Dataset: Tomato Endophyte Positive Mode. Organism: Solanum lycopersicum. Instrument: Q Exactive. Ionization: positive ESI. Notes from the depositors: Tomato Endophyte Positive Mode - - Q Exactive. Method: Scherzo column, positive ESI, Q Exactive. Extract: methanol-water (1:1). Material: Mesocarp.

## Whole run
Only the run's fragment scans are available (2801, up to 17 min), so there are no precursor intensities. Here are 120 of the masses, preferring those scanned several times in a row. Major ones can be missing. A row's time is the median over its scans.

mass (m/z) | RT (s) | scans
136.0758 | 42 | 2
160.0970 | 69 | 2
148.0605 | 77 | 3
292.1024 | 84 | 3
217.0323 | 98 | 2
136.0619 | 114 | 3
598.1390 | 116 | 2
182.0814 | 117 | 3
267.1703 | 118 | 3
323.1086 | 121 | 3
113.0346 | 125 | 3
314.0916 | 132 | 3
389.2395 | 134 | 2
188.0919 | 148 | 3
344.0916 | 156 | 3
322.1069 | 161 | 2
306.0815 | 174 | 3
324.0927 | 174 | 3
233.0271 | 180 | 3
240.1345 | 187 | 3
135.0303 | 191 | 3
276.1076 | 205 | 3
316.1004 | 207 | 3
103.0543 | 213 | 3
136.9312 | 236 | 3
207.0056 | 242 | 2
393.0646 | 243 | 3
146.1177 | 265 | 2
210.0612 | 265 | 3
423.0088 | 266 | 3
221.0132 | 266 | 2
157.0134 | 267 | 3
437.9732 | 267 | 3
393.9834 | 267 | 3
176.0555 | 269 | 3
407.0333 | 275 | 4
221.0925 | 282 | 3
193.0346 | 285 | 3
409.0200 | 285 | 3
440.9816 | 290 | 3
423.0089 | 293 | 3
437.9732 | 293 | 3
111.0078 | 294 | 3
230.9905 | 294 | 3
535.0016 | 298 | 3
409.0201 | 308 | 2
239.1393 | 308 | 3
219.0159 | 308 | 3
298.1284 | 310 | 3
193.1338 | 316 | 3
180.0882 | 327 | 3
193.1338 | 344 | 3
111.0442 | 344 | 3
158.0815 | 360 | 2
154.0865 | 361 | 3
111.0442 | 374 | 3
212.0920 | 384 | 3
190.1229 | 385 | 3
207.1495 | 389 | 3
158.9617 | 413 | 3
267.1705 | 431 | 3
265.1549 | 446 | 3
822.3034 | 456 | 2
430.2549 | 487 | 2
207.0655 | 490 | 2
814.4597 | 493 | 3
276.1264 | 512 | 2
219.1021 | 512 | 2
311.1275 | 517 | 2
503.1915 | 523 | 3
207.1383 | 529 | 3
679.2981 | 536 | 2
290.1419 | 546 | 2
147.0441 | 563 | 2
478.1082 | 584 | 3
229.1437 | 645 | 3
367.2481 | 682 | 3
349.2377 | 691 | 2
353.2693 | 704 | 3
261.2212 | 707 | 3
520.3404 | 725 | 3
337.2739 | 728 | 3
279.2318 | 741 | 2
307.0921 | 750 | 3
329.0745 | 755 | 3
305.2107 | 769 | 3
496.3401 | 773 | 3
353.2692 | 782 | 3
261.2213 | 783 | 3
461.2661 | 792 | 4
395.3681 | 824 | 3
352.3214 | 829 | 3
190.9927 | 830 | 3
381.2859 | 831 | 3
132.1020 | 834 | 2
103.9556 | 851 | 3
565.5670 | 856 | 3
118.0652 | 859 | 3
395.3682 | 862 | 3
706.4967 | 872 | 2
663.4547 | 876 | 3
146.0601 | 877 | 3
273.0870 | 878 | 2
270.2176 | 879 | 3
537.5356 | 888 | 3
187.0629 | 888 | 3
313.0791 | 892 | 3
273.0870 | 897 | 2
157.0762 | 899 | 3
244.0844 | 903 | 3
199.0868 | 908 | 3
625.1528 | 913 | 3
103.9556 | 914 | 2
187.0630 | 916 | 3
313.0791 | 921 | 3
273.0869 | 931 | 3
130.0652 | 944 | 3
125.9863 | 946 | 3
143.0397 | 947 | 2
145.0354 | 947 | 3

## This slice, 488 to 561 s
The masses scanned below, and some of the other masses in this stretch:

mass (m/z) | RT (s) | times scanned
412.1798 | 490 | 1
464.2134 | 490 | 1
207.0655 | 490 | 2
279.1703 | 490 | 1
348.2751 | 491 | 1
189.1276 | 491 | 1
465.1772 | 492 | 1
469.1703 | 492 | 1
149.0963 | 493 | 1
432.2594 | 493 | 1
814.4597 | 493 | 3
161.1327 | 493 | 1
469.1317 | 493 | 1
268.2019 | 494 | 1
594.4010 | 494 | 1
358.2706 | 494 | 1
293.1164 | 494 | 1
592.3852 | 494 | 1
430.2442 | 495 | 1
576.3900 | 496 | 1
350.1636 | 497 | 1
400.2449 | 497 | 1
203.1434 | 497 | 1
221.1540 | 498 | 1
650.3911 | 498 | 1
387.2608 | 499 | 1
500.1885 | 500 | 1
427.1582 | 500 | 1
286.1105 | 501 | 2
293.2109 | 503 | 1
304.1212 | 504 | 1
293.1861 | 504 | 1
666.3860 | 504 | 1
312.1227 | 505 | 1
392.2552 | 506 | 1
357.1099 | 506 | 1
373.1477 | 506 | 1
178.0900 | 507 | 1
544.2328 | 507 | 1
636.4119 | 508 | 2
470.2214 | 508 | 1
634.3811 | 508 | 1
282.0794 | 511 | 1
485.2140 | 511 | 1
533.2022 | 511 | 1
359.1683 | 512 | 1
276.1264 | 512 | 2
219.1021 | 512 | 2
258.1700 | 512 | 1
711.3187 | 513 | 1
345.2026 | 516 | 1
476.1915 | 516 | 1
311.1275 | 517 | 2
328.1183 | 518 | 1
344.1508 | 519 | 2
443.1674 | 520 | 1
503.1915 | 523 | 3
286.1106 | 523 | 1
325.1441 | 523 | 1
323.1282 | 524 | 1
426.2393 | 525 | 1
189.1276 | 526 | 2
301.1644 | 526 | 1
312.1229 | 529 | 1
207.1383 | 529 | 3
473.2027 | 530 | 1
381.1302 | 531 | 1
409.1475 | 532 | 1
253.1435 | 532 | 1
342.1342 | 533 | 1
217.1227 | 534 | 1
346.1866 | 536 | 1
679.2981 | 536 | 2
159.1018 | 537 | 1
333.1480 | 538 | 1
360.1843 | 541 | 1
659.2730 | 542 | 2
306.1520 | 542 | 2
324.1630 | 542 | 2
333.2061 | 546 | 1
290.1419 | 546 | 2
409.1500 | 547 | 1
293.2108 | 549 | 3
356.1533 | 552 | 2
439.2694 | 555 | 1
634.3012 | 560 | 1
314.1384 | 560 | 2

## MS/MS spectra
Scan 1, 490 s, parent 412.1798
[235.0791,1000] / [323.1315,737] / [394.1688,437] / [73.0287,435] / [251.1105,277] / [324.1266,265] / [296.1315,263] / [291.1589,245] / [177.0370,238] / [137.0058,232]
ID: Candidate ion formulas, none certain: C20H30NO6S+ 0.80. Top candidate: [M+H]+ of C20H29NO6S. Assuming C20H30NO6S+: assigned product ions: 394.1688 C20H28NO5S+, 324.1266 C16H22NO4S+, 323.1315 C17H23O4S+, 296.1315 C15H22NO3S+, 291.1589 C17H23O4+, 251.1105 C14H19O2S+, 235.0791 C13H15O2S+, 177.0370 C10H9OS+, 137.0058 C7H5OS+, 73.0287 C3H5O2+. Precursor loses H2O to 394.1688.

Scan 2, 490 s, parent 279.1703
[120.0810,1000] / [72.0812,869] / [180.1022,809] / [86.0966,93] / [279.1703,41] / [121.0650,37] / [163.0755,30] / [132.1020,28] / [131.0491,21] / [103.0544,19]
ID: [M+H]+ of C15H22N2O3; a weak lead is COC(=O)C(Cc1ccccc1)NC(=O)C(N)C(C)C or something close to it. Class: Carboxylic acids and derivatives.
Fragment ions: 72.0812 = C4H10N+; 86.0966 = C5H12N+; 120.0810 = C8H10N+; 180.1022 = C10H14NO2+; 279.1703 = C15H23N2O3+ (precursor)

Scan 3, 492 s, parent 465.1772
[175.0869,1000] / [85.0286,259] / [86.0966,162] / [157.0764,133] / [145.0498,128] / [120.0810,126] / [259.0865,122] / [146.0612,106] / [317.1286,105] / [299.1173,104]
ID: Candidate ion formulas, none certain: C24H25N4O6+ 0.32. Small ions: 157.0764 C10H9N2+, 145.0498 C6H9O4+, 120.0810 C8H10N+, 86.0966 C5H12N+, 85.0286 C4H5O2+. Often a marker: 86.0966 (leucine or isoleucine immonium); isomers are possible.

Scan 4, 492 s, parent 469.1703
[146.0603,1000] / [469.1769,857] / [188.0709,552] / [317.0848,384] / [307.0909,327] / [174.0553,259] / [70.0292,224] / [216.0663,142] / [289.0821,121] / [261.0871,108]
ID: Ion formula C20H30NaO11+; adduct and structure open. This scan alone may not settle the call.

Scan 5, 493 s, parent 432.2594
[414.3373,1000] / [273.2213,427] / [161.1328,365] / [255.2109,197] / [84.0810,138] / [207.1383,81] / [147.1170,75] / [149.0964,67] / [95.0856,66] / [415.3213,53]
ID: Ion C21H38NO8+, likely [M+NH4]+ of C21H34O8; structure open. This scan alone may not settle the call.
Fragment ions: 95.0856 = C7H11+; 147.1170 = C11H15+; 149.0964 = C10H13O+; 161.1328 = C12H17+; 207.1383 = C13H19O2+; 255.2109 = C19H27+; 273.2213 = C19H29O+

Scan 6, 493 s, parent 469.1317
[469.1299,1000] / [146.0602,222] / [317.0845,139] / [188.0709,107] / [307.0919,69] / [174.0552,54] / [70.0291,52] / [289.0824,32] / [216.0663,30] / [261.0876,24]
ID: Ion formula C19H26NaO12+; adduct and structure open.

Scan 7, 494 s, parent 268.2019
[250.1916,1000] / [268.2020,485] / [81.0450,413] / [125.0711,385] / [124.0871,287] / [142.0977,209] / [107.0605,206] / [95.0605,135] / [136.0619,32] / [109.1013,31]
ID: Tentatively CCCCCCCC(=O)NC(CO)Cc1cnc[nH]1 (C14H25N3O2, [M+H]+). Class: Fatty Acyls.
Structure candidates for C14H25N3O2 [M+H]+, most likely first: CCCCCCCC(=O)NC(CO)Cc1cnc[nH]1 0.64; something else 0.36
Fragment ions: 81.0450 = C4H5N2+; 95.0605 = C5H7N2+; 107.0605 = C6H7N2+; 124.0871 = C6H10N3+; 125.0711 = C6H9N2O+; 142.0977 = C6H12N3O+; 250.1916 = C14H24N3O+; 268.2020 = C14H26N3O2+ (precursor)

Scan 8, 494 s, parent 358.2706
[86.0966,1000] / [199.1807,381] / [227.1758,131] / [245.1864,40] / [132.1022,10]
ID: Ion C18H36N3O4+, likely [M+H]+ of C18H35N3O4; structure open.
Structure candidates for C18H35N3O4 [M+H]+, most likely first: Leu-leu-leu, CC(C)CC(N)C(=O)NC(CC(C)C)C(=O)NC(CC(C)C)C(=O)O 0.15; Ile-Ile-Ile, CCC(C)C(N)C(=O)NC(C(=O)NC(C(=O)O)C(C)CC)C(C)CC 0.04; something else 0.81
Fragment ions: 86.0966 = C5H12N+; 199.1807 = C11H23N2O+; 227.1758 = C12H23N2O2+; 245.1864 = C12H25N2O3+

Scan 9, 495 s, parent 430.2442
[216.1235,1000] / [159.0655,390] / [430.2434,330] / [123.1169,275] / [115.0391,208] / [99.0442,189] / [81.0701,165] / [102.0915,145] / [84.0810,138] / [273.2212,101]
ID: [M+H]+ of C21H35NO8, probably COC(=O)CCC(=O)OCCN1C(C)(C)CC(OC(=O)CCC(=O)OC)CC1(C)C.
Structure candidates for C21H35NO8 [M+H]+, most likely first: COC(=O)CCC(=O)OCCN1C(C)(C)CC(OC(=O)CCC(=O)OC)CC1(C)C 0.76; something else 0.24
Fragment ions: 81.0701 = C6H9+; 84.0810 = C5H10N+ tetrahydropyridinium (piperidine type); 99.0442 = C5H7O2+; 102.0915 = C5H12NO+; 115.0391 = C5H7O3+; 123.1169 = C9H15+; 159.0655 = C7H11O4+; 216.1235 = C10H18NO4+; 273.2212 = C19H29O+; 430.2434 = C21H36NO8+ (precursor)

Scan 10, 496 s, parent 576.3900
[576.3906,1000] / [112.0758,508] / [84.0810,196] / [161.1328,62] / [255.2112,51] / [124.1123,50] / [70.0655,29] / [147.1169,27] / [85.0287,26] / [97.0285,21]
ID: Ion formula probably C33H54NO7+.
Fragment ions: 70.0655 = C4H8N+; 84.0810 = C5H10N+; 85.0287 = C4H5O2+; 97.0285 = C5H5O2+; 112.0758 = C6H10NO+; 124.1123 = C8H14N+; 147.1169 = C11H15+; 161.1328 = C12H17+; 255.2112 = C19H27+; 576.3906 = C33H54NO7+ (precursor)

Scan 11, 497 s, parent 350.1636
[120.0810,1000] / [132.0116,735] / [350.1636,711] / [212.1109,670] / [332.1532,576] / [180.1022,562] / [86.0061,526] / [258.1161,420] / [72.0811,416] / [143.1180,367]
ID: Ion C15H28NO6S+, likely [M+H]+ of C15H27NO6S; structure open. Class: Carboxylic acids and derivatives.
Structure candidates for C15H27NO6S [M+H]+, most likely first: O=C(CCCCCCCC1NC(C(=O)O)CS1)OCC(O)CO (in silico) 0.21; something else 0.79
Fragment ions: 72.0811 = C4H10N+; 86.0061 = C3H4NS+; 120.0810 = C8H10N+; 132.0116 = C4H6NO2S+; 180.1022 = C10H14NO2+; 212.1109 = C11H18NOS+; 258.1161 = C12H20NO3S+; 332.1532 = C15H26NO5S+; 350.1636 = C15H28NO6S+ (precursor)

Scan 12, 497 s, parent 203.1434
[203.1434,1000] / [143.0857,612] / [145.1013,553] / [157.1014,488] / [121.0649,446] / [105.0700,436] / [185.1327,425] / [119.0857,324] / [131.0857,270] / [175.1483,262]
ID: Precursor loses H2O to 185.1327, CO to 175.1483, C2H6O to 157.1014. Small ions: 157.1014 C12H13+, 145.1013 C11H13+, 143.0857 C11H11+, 131.0857 C10H11+, 121.0649 C8H9O+, 119.0857 C9H11+, 105.0700 C8H9+.

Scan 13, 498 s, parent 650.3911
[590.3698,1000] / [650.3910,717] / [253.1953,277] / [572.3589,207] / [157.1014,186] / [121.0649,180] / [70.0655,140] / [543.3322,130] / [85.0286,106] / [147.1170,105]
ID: Ion C35H56NO10+, likely [M+H]+ of C35H55NO10; structure open.
Fragment ions: 70.0655 = C4H8N+; 85.0286 = C4H5O2+; 121.0649 = C8H9O+; 147.1170 = C11H15+; 157.1014 = C12H13+; 253.1953 = C19H25+; 543.3322 = C32H47O7+; 572.3589 = C33H50NO7+; 590.3698 = C33H52NO8+; 650.3910 = C35H56NO10+ (precursor)

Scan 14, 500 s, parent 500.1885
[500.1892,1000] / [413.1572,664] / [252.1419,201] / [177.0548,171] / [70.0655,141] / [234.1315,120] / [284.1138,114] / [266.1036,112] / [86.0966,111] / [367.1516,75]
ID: Candidate ion formulas, none certain: C22H34N3O6S2+ 0.25. Small ions: 86.0966 C5H12N+, 70.0655 C4H8N+. Often a marker: 70.0655 (proline immonium); isomers are possible.

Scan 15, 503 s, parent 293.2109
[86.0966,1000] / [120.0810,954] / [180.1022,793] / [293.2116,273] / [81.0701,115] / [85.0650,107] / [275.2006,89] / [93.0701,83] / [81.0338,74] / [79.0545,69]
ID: Small ions: 93.0701 C7H9+, 86.0966 C5H12N+, 85.0650 C5H9O+, 81.0701 C6H9+, 81.0338 C5H5O+, 79.0545 C6H7+. Often a marker: 86.0966 (leucine or isoleucine immonium); isomers are possible.

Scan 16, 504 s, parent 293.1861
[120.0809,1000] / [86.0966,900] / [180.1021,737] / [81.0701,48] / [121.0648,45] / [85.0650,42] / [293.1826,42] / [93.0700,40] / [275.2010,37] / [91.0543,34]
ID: [M+H]+ of C16H24N2O3; a weak lead is COC(=O)C(Cc1ccccc1)NC(=O)C(N)CC(C)C or something close to it. Class: Carboxylic acids and derivatives.
Fragment ions: 81.0701 = C6H9+; 85.0650 = C5H9O+; 86.0966 = C5H12N+; 93.0700 = C7H9+; 120.0809 = C8H10N+; 121.0648 = C8H9O+; 180.1021 = C10H14NO2+

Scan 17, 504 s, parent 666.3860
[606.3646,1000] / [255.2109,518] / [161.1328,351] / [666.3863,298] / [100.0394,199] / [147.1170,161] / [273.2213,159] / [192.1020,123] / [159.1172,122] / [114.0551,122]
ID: Ion formula probably C35H56NO11+.
Fragment ions: 100.0394 = C4H6NO2+; 114.0551 = C5H8NO2+; 147.1170 = C11H15+; 159.1172 = C12H15+; 161.1328 = C12H17+; 192.1020 = C11H14NO2+; 255.2109 = C19H27+; 273.2213 = C19H29O+; 606.3646 = C33H52NO9+; 666.3863 = C35H56NO11+ (precursor)

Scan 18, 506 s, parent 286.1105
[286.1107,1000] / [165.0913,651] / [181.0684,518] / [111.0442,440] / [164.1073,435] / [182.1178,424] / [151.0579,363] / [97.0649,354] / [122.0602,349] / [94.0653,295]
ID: Ion formula C13H20NO4S+; adduct and structure open. This scan alone may not settle the call.
Fragment ions: 94.0653 = C6H8N+; 97.0649 = C6H9O+; 111.0442 = C6H7O2+; 122.0602 = C7H8NO+; 151.0579 = C9H11S+; 164.1073 = C10H14NO+; 165.0913 = C10H13O2+; 181.0684 = C10H13OS+; 182.1178 = C10H16NO2+; 286.1107 = C13H20NO4S+ (precursor)

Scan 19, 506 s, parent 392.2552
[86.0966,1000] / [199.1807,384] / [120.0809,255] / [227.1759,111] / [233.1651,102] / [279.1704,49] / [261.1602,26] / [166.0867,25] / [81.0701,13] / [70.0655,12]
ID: Ion C21H34N3O4+, likely [M+H]+ of C21H33N3O4; structure open. Class: Polypeptides.
Structure candidates for C21H33N3O4 [M+H]+, most likely first: Leu-Leu-Phe, CC(C)CC(N)C(=O)NC(CC(C)C)C(=O)NC(Cc1ccccc1)C(=O)O 0.14; Ile-Leu-Phe, CCC(C)C(N)C(=O)NC(CC(C)C)C(=O)NC(Cc1ccccc1)C(=O)O 0.05; Ile-Ile-Phe, CCC(C)C(N)C(=O)NC(C(=O)NC(Cc1ccccc1)C(=O)O)C(C)CC 0.04; Leu-Ile-Phe, CCC(C)C(NC(=O)C(N)CC(C)C)C(=O)NC(Cc1ccccc1)C(=O)O 0.03; something else 0.74
Fragment ions: 86.0966 = C5H12N+; 120.0809 = C8H10N+; 199.1807 = C11H23N2O+; 227.1759 = C12H23N2O2+; 233.1651 = C14H21N2O+; 279.1704 = C15H23N2O3+

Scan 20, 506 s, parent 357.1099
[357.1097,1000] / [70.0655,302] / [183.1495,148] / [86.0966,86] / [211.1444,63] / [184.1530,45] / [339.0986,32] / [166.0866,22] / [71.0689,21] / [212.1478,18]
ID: Ion C13H22N2NaO6S+, likely [M+Na]+ of C13H22N2O6S; structure open. Class: Carboxylic acids and derivatives. Another ion of the same compound would help confirm this.
Fragment ions: 70.0655 = C4H8N+; 86.0966 = C5H12N+; 166.0866 = C9H12NO2+; 183.1495 = C10H19N2O+; 211.1444 = C11H19N2O2+; 339.0986 = C13H20N2NaO5S+; 357.1097 = C13H22N2NaO6S+ (precursor)

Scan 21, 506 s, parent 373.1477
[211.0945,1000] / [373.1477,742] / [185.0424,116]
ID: Ion C15H26NaO9+, likely [M+Na]+ of C15H26O9; structure open.
Structure candidates for C15H26O9 [M+Na]+, most likely first: AzAG, O=C(O)CCCCCCCC(=O)OC1OC(CO)C(O)C(O)C1O 0.12; something else 0.88
Fragment ions: 185.0424 = C6H10NaO5+; 211.0945 = C9H16NaO4+; 373.1477 = C15H26NaO9+ (precursor)

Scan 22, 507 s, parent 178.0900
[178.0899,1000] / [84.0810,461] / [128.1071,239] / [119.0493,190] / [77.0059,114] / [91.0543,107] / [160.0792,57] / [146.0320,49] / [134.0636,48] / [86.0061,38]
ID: Ion formula probably C7H16NO2S+.
Fragment ions: 77.0059 = C2H5OS+; 84.0810 = C5H10N+; 86.0061 = C3H4NS+; 91.0543 = C7H7+; 128.1071 = C7H14NO+; 134.0636 = C5H12NOS+; 160.0792 = C7H14NOS+; 178.0899 = C7H16NO2S+ (precursor)

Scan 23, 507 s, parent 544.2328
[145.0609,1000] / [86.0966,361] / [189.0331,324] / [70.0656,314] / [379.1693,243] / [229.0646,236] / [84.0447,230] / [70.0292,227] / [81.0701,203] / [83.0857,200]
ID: Candidate ion formulas, none certain: C24H38N3O9S+ 0.25. Small ions: 145.0609 C5H9N2O3+, 86.0966 C5H12N+, 84.0447 C4H6NO+, 83.0857 C6H11+, 81.0701 C6H9+, 70.0656 C4H8N+, 70.0292 C3H4NO+. Often a marker: 86.0966 (leucine or isoleucine immonium), 84.0447 (glutamate or glutamine fragment), 70.0656 (proline immonium); isomers are possible.

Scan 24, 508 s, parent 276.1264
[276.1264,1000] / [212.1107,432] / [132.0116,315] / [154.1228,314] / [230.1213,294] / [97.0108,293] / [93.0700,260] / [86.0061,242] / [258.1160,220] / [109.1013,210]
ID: Tentatively 2-(7-carboxyheptyl)-1,3-thiazolidine-4-carboxylic acid, O=C(O)CCCCCCCC1NC(C(=O)O)CS1 (C12H21NO4S, [M+H]+). Class: Carboxylic acids and derivatives.
Structure candidates for C12H21NO4S [M+H]+, most likely first: 2-(7-carboxyheptyl)-1,3-thiazolidine-4-carboxylic acid, O=C(O)CCCCCCCC1NC(C(=O)O)CS1 0.68; something else 0.32
Fragment ions: 86.0061 = C3H4NS+; 93.0700 = C7H9+; 97.0108 = C5H5S+; 109.1013 = C8H13+; 132.0116 = C4H6NO2S+; 154.1228 = C9H16NO+; 212.1107 = C11H18NOS+; 230.1213 = C11H20NO2S+; 258.1160 = C12H20NO3S+; 276.1264 = C12H22NO4S+ (precursor)

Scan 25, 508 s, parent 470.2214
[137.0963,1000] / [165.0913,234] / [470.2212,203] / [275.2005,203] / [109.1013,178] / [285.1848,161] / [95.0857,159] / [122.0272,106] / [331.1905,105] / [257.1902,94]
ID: Ion formula probably C23H36NO7S+.
Fragment ions: 95.0857 = C7H11+; 109.1013 = C8H13+; 122.0272 = C3H8NO2S+; 137.0963 = C9H13O+; 165.0913 = C10H13O2+; 257.1902 = C18H25O+; 275.2005 = C18H27O2+; 285.1848 = C19H25O2+; 331.1905 = C20H27O4+; 470.2212 = C23H36NO7S+ (precursor)

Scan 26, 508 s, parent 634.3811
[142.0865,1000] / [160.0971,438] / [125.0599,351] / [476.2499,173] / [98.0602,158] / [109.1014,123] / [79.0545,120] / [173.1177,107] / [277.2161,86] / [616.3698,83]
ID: Candidate ion formulas, none certain: C31H56NO12+ 0.79. Top candidate: [M+H]+ of C31H55NO12. Assuming C31H56NO12+: assigned product ions: 616.3698 C31H54NO11+, 476.2499 C22H38NO10+, 277.2161 C18H29O2+, 173.1177 C9H17O3+, 160.0971 C7H14NO3+, 142.0865 C7H12NO2+, 125.0599 C7H9O2+, 109.1014 C8H13+, 98.0602 C5H8NO+, 79.0545 C6H7+.

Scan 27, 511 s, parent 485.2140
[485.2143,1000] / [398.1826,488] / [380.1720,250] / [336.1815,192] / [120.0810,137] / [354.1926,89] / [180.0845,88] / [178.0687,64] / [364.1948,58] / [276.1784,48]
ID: Candidate ion formulas, none certain: C23H37N2O5S2+ 0.12. Small ions: 120.0810 C8H10N+. Often a marker: 120.0810 (phenylalanine immonium); isomers are possible.

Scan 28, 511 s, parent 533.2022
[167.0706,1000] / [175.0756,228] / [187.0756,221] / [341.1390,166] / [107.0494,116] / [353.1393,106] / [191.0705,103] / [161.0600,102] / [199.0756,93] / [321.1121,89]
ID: [M+H-H2O]+ of C27H34O12; a weak lead is COc1cc(C2Oc3c(OC)cc(C=CCO)cc3C2COC2OC(CO)C(O)C(O)C2O)cc(OC)c1O or something close to it. Class: 2-arylbenzofuran flavonoids.
Fragment ions: 107.0494 = C7H7O+; 161.0600 = C10H9O2+; 167.0706 = C9H11O3+; 175.0756 = C11H11O2+; 187.0756 = C12H11O2+; 191.0705 = C11H11O3+; 199.0756 = C13H11O2+; 321.1121 = C20H17O4+; 341.1390 = C20H21O5+; 353.1393 = C21H21O5+

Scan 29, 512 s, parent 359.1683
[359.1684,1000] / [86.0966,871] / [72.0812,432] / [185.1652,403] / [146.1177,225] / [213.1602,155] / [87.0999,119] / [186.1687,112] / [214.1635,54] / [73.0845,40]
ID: Small ions: 146.1177 C7H16NO2+, 86.0966 C5H12N+, 72.0812 C4H10N+. Often a marker: 86.0966 (leucine or isoleucine immonium); isomers are possible.

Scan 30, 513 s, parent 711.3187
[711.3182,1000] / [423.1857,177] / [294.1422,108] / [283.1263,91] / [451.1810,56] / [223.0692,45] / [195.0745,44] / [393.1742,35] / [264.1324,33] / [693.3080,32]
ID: Ion C29H48N6NaO13+, likely [M+Na]+ of C29H48N6O13; structure open. Class: Carboxylic acids and derivatives. Another ion of the same compound would help confirm this.
Fragment ions: 195.0745 = C7H12N2NaO3+; 223.0692 = C8H12N2NaO4+; 264.1324 = C11H19N3NaO3+; 693.3080 = C29H46N6NaO12+; 711.3182 = C29H48N6NaO13+ (precursor)

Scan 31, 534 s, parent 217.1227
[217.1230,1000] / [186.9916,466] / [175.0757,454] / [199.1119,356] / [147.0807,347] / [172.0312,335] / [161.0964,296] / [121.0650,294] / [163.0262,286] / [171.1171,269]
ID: Ion formula C14H17O2+; adduct and structure open.
Fragment ions: 121.0650 = C8H9O+; 147.0807 = C10H11O+; 161.0964 = C11H13O+; 171.1171 = C13H15+; 175.0757 = C11H11O2+; 199.1119 = C14H15O+; 217.1230 = C14H17O2+ (precursor)

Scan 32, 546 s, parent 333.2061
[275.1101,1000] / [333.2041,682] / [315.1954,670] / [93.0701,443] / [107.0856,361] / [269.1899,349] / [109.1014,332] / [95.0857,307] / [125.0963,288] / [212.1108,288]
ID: Ion C20H29O4+, likely [M+H]+ of C20H28O4; structure open.
Structure candidates for C20H28O4 [M+H]+, most likely first: CC(C)(O)c1ccc2c(c1)C(O)CC1C(C)(C(=O)O)CCCC21C 0.18; Marrubiin, CC1CC2OC(=O)C3(C)CCCC(C)(C23)C1(O)CCc1ccoc1 0.11; something else 0.71
Fragment ions: 93.0701 = C7H9+; 95.0857 = C7H11+; 107.0856 = C8H11+; 109.1014 = C8H13+; 125.0963 = C8H13O+; 269.1899 = C19H25O+; 315.1954 = C20H27O3+; 333.2041 = C20H29O4+ (precursor)

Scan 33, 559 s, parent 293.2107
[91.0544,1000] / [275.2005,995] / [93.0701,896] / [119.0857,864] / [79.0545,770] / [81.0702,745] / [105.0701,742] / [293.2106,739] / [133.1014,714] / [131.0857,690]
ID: Ion C18H29O3+, likely [M+H]+ of C18H28O3; structure open.
Fragment ions: 79.0545 = C6H7+; 81.0702 = C6H9+; 91.0544 = C7H7+; 93.0701 = C7H9+; 105.0701 = C8H9+; 119.0857 = C9H11+; 131.0857 = C10H11+; 133.1014 = C10H13+; 275.2005 = C18H27O2+; 293.2106 = C18H29O3+ (precursor)

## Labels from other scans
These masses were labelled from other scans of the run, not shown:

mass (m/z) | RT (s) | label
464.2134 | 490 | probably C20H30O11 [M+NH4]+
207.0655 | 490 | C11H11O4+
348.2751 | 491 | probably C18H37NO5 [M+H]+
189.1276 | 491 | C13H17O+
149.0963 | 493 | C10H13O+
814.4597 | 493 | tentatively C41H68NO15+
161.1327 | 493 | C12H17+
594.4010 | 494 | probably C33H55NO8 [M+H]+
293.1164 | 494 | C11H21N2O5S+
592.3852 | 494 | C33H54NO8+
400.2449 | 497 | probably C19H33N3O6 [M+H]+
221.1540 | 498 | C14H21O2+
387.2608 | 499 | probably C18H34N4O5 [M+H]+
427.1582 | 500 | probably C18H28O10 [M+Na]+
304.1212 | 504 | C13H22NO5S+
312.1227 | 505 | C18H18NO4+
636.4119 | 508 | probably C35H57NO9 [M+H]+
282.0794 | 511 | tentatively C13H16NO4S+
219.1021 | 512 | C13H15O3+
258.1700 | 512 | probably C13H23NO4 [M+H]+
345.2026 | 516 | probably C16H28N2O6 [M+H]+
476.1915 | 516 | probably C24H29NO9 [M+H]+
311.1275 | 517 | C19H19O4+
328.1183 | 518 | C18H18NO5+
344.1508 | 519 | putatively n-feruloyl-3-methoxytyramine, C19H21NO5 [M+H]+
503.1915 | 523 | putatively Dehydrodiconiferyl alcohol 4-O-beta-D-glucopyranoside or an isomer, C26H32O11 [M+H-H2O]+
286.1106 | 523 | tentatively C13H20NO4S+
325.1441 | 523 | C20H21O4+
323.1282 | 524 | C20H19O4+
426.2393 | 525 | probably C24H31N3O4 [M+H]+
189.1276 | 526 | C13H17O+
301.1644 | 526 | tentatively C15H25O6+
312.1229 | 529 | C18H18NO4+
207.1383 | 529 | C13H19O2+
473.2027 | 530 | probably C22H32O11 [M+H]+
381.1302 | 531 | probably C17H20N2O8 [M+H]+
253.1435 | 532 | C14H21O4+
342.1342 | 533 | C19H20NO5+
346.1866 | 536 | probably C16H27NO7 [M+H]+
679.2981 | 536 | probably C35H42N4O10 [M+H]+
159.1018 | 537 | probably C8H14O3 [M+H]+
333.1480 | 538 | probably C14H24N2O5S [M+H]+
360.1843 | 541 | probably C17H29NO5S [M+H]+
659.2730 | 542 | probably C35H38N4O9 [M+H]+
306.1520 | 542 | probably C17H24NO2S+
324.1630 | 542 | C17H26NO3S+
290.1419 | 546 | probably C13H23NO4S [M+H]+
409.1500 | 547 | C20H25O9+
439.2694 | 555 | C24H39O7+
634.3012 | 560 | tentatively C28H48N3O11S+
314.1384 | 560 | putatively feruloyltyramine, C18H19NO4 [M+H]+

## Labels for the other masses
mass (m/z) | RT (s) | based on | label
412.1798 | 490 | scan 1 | unassigned
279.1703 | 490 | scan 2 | tentatively COC(=O)C(Cc1ccccc1)NC(=O)C(N)C(C)C or an isomer, C15H22N2O3 [M+H]+
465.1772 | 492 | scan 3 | unassigned
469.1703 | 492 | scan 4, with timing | probably [M+Na]+ of the molecule that gives 464.2134 (C20H30O11)
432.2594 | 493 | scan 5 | probably C21H34O8 [M+NH4]+
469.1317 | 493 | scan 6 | probably C19H26NaO12+
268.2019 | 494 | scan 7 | tentatively CCCCCCCC(=O)NC(CO)Cc1cnc[nH]1, C14H25N3O2 [M+H]+
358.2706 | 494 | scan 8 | probably C18H35N3O4 [M+H]+
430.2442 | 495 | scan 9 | likely COC(=O)CCC(=O)OCCN1C(C)(C)CC(OC(=O)CCC(=O)OC)CC1(C)C, C21H35NO8 [M+H]+, usually a lab contaminant
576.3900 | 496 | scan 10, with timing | probably [M+H-H2O]+ of the molecule that gives 594.4010 (C33H55NO8)
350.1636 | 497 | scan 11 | probably C15H27NO6S [M+H]+
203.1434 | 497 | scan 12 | unassigned
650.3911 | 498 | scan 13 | probably C35H55NO10 [M+H]+
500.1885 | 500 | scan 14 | unassigned
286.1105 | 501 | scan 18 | probably C13H20NO4S+
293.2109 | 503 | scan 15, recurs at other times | unassigned (perhaps background, or a peak's tail)
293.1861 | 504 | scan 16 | tentatively COC(=O)C(Cc1ccccc1)NC(=O)C(N)CC(C)C or an isomer, C16H24N2O3 [M+H]+
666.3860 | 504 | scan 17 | tentatively C35H56NO11+
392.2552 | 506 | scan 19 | probably C21H33N3O4 [M+H]+
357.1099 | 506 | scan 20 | probably C13H22N2O6S [M+Na]+
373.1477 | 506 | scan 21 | probably C15H26O9 [M+Na]+
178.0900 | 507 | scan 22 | tentatively C7H16NO2S+
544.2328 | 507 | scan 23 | unassigned
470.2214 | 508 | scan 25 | tentatively C23H36NO7S+
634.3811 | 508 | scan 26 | unassigned
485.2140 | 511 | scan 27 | unassigned
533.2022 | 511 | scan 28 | tentatively COc1cc(C2Oc3c(OC)cc(C=CCO)cc3C2COC2OC(CO)C(O)C(O)C2O)cc(OC)c1O or an isomer, C27H34O12 [M+H-H2O]+
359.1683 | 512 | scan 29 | unassigned
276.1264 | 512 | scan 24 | tentatively 2-(7-carboxyheptyl)-1,3-thiazolidine-4-carboxylic acid, C12H21NO4S [M+H]+
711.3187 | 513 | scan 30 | probably C29H48N6O13 [M+Na]+
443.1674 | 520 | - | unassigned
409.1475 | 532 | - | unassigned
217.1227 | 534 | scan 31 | C14H17O2+
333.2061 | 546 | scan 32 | probably C20H28O4 [M+H]+
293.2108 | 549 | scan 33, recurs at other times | probably C18H28O3 [M+H]+ (perhaps background, or a peak's tail)
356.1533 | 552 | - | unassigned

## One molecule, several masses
- At 490 s, 2 masses probably come from one molecule, C20H30O11: 464.2134 [M+NH4]+ and 469.1703 [M+Na]+.
- At 494 s, 2 masses probably come from one molecule, C33H55NO8: 594.4010 [M+H]+ and 576.3900 [M+H-H2O]+.